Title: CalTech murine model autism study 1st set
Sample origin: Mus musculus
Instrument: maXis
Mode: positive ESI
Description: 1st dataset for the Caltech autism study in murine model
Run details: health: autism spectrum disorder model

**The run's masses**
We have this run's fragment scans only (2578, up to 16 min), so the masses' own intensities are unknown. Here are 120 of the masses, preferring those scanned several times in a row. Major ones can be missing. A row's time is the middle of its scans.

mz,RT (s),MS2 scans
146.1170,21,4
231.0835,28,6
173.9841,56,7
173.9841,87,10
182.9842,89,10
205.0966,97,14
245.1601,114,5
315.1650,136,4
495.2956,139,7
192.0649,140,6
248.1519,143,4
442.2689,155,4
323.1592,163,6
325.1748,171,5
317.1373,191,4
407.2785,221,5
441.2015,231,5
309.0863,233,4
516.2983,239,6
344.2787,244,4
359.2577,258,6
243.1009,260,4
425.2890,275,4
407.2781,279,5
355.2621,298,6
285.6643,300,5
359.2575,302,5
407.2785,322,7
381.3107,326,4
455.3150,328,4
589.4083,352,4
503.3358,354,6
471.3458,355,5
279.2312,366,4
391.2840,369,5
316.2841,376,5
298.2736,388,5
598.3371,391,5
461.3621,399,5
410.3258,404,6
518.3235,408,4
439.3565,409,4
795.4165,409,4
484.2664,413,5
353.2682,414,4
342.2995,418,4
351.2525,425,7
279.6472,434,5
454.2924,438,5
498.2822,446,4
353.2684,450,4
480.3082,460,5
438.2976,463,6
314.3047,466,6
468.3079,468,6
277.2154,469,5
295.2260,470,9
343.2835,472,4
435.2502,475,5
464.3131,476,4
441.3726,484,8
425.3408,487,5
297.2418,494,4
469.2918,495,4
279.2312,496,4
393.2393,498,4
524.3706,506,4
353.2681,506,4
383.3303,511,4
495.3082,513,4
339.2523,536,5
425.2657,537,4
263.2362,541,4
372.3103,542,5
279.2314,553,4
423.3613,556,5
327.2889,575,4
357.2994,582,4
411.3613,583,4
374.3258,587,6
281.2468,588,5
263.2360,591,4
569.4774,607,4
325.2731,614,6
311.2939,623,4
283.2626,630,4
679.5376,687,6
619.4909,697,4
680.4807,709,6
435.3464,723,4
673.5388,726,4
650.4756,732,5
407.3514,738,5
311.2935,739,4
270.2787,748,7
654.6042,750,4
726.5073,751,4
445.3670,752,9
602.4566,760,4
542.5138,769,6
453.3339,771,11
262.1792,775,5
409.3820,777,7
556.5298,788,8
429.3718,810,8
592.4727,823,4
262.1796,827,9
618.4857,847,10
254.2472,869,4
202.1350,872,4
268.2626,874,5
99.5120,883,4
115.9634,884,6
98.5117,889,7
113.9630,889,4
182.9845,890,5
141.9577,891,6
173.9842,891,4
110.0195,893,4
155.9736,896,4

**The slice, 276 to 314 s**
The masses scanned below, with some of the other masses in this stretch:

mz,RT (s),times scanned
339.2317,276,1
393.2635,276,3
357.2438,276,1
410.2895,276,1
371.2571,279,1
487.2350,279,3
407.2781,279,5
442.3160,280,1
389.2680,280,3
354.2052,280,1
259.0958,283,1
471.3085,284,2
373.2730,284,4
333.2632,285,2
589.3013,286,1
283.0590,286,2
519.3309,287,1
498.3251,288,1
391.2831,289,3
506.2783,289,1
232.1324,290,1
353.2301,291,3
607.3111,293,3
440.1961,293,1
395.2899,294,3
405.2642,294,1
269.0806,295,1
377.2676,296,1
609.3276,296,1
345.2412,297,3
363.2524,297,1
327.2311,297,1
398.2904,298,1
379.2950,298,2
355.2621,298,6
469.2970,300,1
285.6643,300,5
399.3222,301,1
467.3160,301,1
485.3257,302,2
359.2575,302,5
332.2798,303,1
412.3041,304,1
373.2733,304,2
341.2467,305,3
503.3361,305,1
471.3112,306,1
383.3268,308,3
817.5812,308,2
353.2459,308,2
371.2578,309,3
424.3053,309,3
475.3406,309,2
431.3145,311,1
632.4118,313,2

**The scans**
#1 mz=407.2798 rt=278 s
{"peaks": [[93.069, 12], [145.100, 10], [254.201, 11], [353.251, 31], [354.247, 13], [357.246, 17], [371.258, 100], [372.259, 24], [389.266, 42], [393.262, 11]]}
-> Likely formula C24H38O5 ([M+H]+, ion C24H39O5+).
Fragment ions:
393.262 = C23H37O5+ (CH2 lost)
389.266 = C24H37O4+ (H2O lost)
371.258 = C24H35O3+ (2 H2O lost)
254.201 = C19H26+•
145.100 = C11H13+
93.069 = C7H9+

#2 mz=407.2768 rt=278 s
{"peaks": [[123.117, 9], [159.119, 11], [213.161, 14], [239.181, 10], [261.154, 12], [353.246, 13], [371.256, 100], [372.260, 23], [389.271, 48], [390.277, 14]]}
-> Composition C24H39O5+; not identified further. This scan alone may not settle the call.

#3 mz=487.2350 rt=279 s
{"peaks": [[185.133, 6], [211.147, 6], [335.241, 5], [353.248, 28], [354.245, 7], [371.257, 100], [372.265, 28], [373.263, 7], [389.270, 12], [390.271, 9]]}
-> Best ion formula, uncertain: C24H39O8S+. Another ion of the same compound would help confirm this. Some main peaks are unassigned, so the spectrum may be mixed.

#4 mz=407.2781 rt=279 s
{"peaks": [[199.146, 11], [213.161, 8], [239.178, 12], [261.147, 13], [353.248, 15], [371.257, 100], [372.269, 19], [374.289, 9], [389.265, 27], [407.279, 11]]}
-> Likely formula C24H38O5 ([M+H]+, ion C24H39O5+).
Fragment ions:
371.257 = C24H35O3+ (2 H2O lost)
261.147 = C16H21O3+ (C8H18O2 lost)

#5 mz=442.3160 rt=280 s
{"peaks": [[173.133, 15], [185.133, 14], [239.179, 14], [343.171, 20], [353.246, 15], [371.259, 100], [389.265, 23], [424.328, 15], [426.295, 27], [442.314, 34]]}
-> Best ion formula, uncertain: C24H44NO6+.

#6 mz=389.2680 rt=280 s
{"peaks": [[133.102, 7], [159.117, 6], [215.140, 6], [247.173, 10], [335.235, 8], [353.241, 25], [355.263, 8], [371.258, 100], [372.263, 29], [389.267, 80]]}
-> Composition C24H37O4+; not identified further. This scan alone may not settle the call.

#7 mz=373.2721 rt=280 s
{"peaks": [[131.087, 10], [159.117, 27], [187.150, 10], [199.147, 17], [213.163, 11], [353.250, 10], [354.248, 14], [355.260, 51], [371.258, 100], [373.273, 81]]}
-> Composition C24H37O3+; not identified further.

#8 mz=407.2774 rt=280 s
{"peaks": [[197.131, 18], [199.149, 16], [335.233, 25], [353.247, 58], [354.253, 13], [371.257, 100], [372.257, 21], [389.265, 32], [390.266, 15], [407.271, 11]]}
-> Likely formula C24H38O5 ([M+H]+, ion C24H39O5+). Class: Steroids and steroid derivatives.
Fragment ions:
371.257 = C24H35O3+ (2 H2O lost)
354.253 = C24H34O2+•
353.247 = C24H33O2+ (3 H2O lost)
197.131 = C15H17+

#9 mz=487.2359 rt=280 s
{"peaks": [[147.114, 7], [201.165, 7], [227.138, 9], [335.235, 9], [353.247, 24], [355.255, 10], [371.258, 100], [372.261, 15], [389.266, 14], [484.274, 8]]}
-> Best ion formula, uncertain: C24H39O8S+. This scan alone may not settle the call.

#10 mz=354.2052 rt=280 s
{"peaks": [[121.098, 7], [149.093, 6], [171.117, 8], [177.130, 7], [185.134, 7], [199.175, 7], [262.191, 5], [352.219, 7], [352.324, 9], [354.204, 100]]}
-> Best ion formula, uncertain: C22H28NO3+.

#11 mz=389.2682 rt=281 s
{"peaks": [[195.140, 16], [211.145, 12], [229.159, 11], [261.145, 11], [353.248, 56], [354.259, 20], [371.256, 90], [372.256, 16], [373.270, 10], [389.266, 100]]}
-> Composition C24H37O4+; not identified further.

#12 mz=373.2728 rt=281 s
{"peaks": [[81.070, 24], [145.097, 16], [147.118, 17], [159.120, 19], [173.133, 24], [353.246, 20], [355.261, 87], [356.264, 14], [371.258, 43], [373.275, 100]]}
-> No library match. No formula scored well. Losses from the precursor: H2O to 355.261. Low-mass fragments fit 81.070 C6H9+.

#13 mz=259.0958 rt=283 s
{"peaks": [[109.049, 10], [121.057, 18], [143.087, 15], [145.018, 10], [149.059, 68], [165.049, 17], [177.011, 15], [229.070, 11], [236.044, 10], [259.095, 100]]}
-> Best ion formula, uncertain: C15H15O4+.

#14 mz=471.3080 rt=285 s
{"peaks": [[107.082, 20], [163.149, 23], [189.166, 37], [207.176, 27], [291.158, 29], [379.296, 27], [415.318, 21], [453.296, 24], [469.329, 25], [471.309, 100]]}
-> Composition C29H43O5+; not identified further. This scan alone may not settle the call. Some main peaks are unassigned, so the spectrum may be mixed.

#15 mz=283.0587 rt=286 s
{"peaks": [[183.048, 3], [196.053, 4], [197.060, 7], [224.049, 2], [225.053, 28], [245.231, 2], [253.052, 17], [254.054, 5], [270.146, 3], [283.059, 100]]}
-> Likely Pseudobaptigenin, O=c1c(-c2ccc3c(c2)OCO3)coc2cc(O)ccc12 or a close isomer (C16H10O5, [M+H]+). Class: Isoflavonoids.
Fragment ions:
283.059 = precursor
225.053 = C14H9O3+ (C2H2O2 lost)
197.060 = C13H9O2+ (C3H2O3 lost)
Ranked candidates for C16H10O5 [M+H]+:
Pseudobaptigenin, O=c1c(-c2ccc3c(c2)OCO3)coc2cc(O)ccc12: 26%
3-(benzo[d][1,3]dioxol-5-yl)-7-hydroxy-2H-chromen-2-one, O=c1oc2cc(O)ccc2cc1-c1ccc2c(c1)OCO2: 4%
not listed: 70%

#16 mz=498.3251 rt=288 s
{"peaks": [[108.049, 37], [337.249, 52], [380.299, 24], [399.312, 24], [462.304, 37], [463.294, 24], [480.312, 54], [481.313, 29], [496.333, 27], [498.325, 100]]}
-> Composition C27H48NO5S+; not identified further. This scan alone may not settle the call.

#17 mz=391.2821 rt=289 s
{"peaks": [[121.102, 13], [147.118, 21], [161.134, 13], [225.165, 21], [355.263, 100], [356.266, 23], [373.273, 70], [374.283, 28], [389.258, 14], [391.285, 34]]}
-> Composition C24H39O4+; not identified further. Class: Steroids and steroid derivatives.
Fragment ions:
391.285 = precursor
373.273 = C24H37O3+ (H2O lost)
355.263 = C24H35O2+ (2 H2O lost)
121.102 = C9H13+

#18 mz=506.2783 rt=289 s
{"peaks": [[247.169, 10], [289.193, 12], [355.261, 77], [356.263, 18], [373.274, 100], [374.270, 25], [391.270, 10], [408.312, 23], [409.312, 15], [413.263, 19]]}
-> Best ion formula, uncertain: C24H44NO8S+.

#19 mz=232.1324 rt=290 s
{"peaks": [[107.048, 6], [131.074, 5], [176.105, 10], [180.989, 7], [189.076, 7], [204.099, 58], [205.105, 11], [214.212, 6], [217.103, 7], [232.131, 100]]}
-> Best ion formula, uncertain: C14H18NO2+. This spectrum alone may not be enough to confirm it.

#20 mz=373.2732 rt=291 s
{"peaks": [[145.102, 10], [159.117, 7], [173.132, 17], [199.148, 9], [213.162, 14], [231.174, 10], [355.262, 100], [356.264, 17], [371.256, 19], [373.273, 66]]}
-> Composition C24H37O3+; not identified further. Class: Steroids and steroid derivatives.
Fragment ions:
373.273 = precursor
355.262 = C24H35O2+ (H2O lost)
231.174 = C16H23O+ (C8H14O2 lost)
173.132 = C13H17+
159.117 = C12H15+

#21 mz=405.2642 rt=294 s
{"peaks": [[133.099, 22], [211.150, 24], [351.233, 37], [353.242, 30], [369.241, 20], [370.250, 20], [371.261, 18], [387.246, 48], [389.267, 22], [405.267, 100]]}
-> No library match. No formula scored well. Losses from the precursor: 2 H2O to 369.241.

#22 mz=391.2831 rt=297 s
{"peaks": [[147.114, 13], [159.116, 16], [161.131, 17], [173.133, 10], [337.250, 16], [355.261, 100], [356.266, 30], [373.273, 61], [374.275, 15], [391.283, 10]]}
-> Composition C24H39O4+; not identified further. Class: Steroids and steroid derivatives.
Fragment ions:
391.283 = precursor
373.273 = C24H37O3+ (H2O lost)
355.261 = C24H35O2+ (2 H2O lost)
337.250 = C24H33O+ (3 H2O lost)
173.133 = C13H17+
161.131 = C12H17+
159.116 = C12H15+

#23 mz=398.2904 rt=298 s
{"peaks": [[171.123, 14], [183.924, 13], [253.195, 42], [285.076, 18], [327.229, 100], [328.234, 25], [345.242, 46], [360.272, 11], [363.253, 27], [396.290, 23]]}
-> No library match. Tentative formulas, best first: C22H40NO5+, score 0.18. Losses from the precursor: H2O + NH3 to 363.253. Low-mass fragments fit 171.123 C7H15N4O+.

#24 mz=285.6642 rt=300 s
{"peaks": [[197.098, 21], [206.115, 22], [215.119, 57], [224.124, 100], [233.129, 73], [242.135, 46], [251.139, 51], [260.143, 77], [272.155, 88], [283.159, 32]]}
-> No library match. No formula scored well.

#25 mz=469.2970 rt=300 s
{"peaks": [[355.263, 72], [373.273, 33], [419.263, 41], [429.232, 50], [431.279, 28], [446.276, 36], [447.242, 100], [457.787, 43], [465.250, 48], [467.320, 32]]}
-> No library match. No formula scored well.

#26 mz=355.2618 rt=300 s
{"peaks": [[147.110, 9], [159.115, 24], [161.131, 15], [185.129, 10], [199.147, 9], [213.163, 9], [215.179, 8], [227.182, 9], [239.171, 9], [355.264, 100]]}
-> Composition C24H35O2+; not identified further.

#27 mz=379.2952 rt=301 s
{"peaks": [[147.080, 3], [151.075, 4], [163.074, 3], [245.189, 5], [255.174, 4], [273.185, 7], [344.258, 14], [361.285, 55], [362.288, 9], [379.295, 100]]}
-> Likely formula C22H38N2O3 ([M+H]+, ion C22H39N2O3+).
Fragment ions:
379.295 = precursor
361.285 = C22H37N2O2+ (H2O lost)
344.258 = C22H34NO2+ (H2O + NH3 lost)
245.189 = C17H25O+ (C5H14N2O2 lost)
163.074 = C10H11O2+
151.075 = C9H11O2+
147.080 = C10H11O+

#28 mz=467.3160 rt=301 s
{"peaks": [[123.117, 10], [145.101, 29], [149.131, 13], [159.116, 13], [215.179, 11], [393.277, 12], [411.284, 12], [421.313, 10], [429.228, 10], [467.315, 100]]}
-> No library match. No formula scored well. Low-mass fragments fit 159.116 C12H15+, 145.101 C11H13+, 123.117 C9H15+.

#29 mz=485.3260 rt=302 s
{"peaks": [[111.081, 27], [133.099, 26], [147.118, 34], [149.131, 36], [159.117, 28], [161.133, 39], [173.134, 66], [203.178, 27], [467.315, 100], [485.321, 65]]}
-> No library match. No formula scored well. Losses from the precursor: H2O to 467.315. Low-mass fragments fit 149.131 C11H17+, 111.081 C7H11O+.

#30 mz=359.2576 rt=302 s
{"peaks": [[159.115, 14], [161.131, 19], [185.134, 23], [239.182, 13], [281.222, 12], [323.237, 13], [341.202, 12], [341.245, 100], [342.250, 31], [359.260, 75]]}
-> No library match. No formula scored well. Losses from the precursor: 2 H2O to 323.237. Low-mass fragments fit 161.131 C12H17+.

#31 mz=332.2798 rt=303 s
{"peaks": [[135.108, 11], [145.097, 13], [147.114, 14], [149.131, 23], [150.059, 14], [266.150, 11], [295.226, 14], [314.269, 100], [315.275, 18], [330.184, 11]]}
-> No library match. Tentative formulas, best first: C18H38NO4+, score 0.58. If right, neutral C18H37NO4, [M+H]+. If C18H38NO4+: assigned ions: 314.269 C18H36NO3+, 149.131 C11H17+. Losses from the precursor: H2O to 314.269.

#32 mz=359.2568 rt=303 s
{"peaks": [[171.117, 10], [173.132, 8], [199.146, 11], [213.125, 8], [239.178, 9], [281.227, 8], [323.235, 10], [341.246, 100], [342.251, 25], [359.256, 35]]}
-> Composition C23H35O3+; not identified further. Class: Steroids and steroid derivatives.
Fragment ions:
359.256 = precursor
341.246 = C23H33O2+ (H2O lost)
323.235 = C23H31O+ (2 H2O lost)
239.178 = C18H23+ (C5H12O3 lost)
199.146 = C15H19+ (C8H16O3 lost)
173.132 = C13H17+ (C10H18O3 lost)

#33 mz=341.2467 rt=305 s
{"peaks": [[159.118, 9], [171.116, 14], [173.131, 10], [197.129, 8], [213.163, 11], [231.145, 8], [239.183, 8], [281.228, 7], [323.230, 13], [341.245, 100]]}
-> Composition C23H33O2+; not identified further.

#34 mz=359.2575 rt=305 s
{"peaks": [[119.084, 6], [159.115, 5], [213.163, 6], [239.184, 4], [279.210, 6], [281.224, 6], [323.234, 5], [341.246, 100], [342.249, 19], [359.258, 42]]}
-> Composition C23H35O3+; not identified further. Class: Steroids and steroid derivatives.
Fragment ions:
359.258 = precursor
341.246 = C23H33O2+ (H2O lost)
279.210 = C21H27+
213.163 = C16H21+ (C7H14O3 lost)
159.115 = C12H15+
119.084 = C9H11+

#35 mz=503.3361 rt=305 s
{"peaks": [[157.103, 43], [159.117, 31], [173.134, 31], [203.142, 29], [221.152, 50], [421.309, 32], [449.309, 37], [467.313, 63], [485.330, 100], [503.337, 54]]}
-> Composition C30H47O6+; not identified further.

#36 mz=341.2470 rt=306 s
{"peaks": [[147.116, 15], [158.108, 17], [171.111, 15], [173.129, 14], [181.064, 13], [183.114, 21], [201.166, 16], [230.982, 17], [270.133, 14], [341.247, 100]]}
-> Composition C23H33O2+; not identified further. This scan alone may not settle the call.

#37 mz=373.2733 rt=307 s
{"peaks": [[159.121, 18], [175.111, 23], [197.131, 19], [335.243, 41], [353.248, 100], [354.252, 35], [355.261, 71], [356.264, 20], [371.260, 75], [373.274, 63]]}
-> Best ion formula, uncertain: C24H37O3+.

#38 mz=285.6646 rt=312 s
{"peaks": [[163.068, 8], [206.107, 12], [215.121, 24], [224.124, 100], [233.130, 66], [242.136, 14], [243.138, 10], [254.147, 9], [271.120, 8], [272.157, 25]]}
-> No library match. No formula scored well.

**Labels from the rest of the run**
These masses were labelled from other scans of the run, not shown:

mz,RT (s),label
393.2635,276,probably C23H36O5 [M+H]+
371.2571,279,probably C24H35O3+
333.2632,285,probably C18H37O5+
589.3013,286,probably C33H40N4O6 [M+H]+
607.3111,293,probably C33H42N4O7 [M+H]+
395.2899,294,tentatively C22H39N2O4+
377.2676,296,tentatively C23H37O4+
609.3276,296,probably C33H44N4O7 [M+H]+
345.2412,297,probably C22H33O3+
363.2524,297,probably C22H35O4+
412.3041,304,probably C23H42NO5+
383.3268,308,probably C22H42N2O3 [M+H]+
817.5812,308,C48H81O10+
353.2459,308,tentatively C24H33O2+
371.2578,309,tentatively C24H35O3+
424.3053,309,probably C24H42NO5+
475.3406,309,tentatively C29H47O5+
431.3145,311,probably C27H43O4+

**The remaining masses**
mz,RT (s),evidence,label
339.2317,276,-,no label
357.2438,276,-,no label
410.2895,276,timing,probably [M+NH4]+ of the molecule that gives 393.2635 (C23H36O5)
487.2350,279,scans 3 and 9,tentatively C24H39O8S+ (the spectrum may be mixed)
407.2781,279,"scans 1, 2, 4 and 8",probably C24H38O5 [M+H]+
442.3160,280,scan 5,tentatively C24H44NO6+
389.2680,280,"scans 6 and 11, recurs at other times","probably C24H37O4+ (perhaps background, or a peak's tail)"
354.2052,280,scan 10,tentatively C22H28NO3+
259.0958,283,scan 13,tentatively C15H15O4+
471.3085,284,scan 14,probably C29H43O5+ (the spectrum may be mixed)
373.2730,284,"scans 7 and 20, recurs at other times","probably C24H37O3+ (perhaps background, or a peak's tail)"
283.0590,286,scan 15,"likely Pseudobaptigenin or an isomer, C16H10O5 [M+H]+"
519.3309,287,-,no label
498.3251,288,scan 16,probably C27H48NO5S+
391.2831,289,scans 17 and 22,C24H39O4+
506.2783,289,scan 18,tentatively C24H44NO8S+
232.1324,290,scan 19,tentatively C14H18NO2+
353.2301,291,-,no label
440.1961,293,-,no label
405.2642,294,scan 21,no label
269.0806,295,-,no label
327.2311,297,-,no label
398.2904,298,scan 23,no label
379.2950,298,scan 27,probably C22H38N2O3 [M+H]+
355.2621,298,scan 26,probably C24H35O2+
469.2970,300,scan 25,no label
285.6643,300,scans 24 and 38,no label
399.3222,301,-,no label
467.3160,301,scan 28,no label
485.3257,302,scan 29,no label
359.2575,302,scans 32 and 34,C23H35O3+
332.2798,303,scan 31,no label
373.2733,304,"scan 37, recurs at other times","tentatively C24H37O3+ (perhaps background, or a peak's tail)"
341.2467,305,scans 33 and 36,probably C23H33O2+
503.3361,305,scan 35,probably C30H47O6+
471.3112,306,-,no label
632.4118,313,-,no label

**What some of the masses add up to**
- At 276 s, 2 masses probably come from one molecule, C23H36O5: 393.2635 [M+H]+ and 410.2895 [M+NH4]+.